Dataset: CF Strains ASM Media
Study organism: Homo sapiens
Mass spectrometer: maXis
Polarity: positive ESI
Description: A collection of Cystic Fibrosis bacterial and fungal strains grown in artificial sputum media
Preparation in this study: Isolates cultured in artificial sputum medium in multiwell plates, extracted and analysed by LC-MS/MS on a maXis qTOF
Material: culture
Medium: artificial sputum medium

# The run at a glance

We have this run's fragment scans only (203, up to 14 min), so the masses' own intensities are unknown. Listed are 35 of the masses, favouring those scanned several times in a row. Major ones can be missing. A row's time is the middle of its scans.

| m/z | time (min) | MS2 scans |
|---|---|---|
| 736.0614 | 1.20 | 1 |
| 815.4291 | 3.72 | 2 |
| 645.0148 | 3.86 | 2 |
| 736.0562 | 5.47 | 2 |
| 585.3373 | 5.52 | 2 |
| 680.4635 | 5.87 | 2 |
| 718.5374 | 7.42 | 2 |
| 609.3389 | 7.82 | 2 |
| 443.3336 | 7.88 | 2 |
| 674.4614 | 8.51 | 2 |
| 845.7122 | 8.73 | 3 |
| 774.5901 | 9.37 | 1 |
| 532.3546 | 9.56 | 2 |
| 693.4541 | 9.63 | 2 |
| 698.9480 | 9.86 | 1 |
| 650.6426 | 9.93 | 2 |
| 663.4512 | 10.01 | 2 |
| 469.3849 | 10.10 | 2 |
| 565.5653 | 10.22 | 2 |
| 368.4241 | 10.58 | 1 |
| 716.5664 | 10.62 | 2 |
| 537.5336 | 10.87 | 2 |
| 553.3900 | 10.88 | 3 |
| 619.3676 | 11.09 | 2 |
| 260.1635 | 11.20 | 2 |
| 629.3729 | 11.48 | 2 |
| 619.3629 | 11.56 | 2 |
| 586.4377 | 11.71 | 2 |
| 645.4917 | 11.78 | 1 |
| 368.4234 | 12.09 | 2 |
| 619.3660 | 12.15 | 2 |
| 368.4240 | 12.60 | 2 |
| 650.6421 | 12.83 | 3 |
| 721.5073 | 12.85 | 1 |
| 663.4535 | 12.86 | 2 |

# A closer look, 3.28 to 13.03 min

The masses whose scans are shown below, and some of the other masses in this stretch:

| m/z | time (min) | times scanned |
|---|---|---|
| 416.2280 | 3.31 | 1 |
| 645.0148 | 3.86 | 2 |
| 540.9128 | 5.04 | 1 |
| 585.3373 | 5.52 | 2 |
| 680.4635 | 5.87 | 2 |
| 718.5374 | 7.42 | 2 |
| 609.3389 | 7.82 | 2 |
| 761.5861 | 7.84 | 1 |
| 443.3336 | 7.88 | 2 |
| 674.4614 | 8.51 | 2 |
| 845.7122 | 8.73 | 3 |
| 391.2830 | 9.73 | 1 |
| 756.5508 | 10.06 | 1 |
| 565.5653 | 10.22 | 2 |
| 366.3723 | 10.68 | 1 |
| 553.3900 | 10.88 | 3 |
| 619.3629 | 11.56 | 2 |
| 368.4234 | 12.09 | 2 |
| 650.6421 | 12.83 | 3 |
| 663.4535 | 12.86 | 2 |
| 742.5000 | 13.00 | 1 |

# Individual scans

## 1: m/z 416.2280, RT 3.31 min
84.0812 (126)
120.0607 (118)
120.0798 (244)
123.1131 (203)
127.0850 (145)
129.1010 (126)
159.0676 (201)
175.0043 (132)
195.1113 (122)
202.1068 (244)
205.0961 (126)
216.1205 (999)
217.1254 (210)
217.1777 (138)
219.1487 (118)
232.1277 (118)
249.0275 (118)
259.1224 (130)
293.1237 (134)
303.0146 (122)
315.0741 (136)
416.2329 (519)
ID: Low-mass fragments fit 84.0812 C5H10N+.

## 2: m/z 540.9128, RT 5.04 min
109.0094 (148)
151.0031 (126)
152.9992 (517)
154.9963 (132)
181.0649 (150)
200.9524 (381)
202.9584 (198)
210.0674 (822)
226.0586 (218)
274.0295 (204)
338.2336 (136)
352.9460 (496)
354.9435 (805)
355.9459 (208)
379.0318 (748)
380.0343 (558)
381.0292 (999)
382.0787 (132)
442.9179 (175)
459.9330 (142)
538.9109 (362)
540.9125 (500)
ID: No annotation.

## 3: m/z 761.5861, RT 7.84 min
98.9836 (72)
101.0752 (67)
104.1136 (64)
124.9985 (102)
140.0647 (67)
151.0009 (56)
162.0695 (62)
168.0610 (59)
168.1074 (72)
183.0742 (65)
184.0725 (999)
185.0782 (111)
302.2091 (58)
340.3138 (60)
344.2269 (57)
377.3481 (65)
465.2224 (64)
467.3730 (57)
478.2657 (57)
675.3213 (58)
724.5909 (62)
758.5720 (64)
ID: A weak lead: PC 34:1, C42H82NO8P, [M+H]+. What was isolated is the M+1 isotope of that ion.

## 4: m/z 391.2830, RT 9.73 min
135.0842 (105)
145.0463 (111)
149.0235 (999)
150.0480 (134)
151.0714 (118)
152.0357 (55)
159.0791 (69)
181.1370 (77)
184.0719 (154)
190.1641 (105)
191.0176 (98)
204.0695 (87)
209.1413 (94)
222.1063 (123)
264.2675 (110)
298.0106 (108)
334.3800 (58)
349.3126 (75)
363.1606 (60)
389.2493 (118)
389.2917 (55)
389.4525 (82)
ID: C24H39O4+; most likely C24H38O4 as [M+H]+. No structure assigned. A better scan would help confirm this.
Peaks: 159.0791: C11H11O+; 149.0235: C8H5O3+

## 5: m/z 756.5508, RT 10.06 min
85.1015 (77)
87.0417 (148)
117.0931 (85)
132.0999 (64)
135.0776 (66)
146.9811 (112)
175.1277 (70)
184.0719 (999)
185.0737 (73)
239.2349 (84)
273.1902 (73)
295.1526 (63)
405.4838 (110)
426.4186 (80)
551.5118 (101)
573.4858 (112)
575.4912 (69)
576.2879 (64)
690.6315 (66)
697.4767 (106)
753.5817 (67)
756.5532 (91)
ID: C42H79NO8P+; most likely C42H78NO8P as [M+H]+. No structure assigned. Likely class: Glycerophospholipids.
Peaks: 756.5532: C42H79NO8P+ precursor; 697.4767: C39H70O8P+ loss of C3H9N; 573.4858: C37H65O4+; 295.1526: C16H23O5+; 184.0719: C5H15NO4P+; 85.1015: C6H13+

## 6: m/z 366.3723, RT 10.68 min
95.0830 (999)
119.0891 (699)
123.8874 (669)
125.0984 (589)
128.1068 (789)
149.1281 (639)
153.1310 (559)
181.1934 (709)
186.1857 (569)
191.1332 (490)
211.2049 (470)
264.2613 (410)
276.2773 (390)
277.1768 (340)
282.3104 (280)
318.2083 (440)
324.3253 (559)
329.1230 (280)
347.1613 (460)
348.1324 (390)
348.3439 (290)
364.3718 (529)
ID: Tentative composition C24H48NO+. A better scan would help confirm this. Some main peaks are unassigned, so the spectrum may be mixed.

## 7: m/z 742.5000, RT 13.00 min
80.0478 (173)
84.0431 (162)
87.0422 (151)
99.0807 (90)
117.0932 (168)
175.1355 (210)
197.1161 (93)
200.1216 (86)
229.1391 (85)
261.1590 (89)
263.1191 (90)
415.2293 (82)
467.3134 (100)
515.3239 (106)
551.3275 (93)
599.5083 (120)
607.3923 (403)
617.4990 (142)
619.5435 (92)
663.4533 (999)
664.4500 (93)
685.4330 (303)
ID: Formula candidates: C38H74NNaO9P+, score 0.11.

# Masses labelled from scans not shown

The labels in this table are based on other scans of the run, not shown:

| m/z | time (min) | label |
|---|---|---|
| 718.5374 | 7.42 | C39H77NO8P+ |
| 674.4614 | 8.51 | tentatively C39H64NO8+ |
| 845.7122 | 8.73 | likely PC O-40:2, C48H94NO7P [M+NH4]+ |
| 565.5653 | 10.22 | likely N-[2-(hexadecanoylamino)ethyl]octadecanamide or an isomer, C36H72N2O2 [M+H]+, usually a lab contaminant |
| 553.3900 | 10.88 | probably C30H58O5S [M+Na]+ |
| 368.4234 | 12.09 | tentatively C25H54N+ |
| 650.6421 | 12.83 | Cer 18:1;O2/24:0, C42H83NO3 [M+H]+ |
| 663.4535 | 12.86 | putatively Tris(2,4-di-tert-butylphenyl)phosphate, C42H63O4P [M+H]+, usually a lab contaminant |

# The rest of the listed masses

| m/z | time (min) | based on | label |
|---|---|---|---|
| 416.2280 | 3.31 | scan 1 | unassigned |
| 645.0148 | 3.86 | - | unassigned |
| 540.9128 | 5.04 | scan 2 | unassigned |
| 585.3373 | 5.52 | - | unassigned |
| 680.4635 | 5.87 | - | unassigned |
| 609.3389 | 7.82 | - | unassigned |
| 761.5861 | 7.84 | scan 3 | perhaps an isotope peak of C42H83NO8P+ |
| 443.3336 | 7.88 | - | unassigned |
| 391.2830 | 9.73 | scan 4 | probably C24H38O4 [M+H]+ |
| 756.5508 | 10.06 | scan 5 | probably C42H78NO8P [M+H]+ |
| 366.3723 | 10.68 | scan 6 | tentatively C24H48NO+ (the spectrum may be mixed) |
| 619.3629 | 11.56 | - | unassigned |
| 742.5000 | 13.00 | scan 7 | unassigned |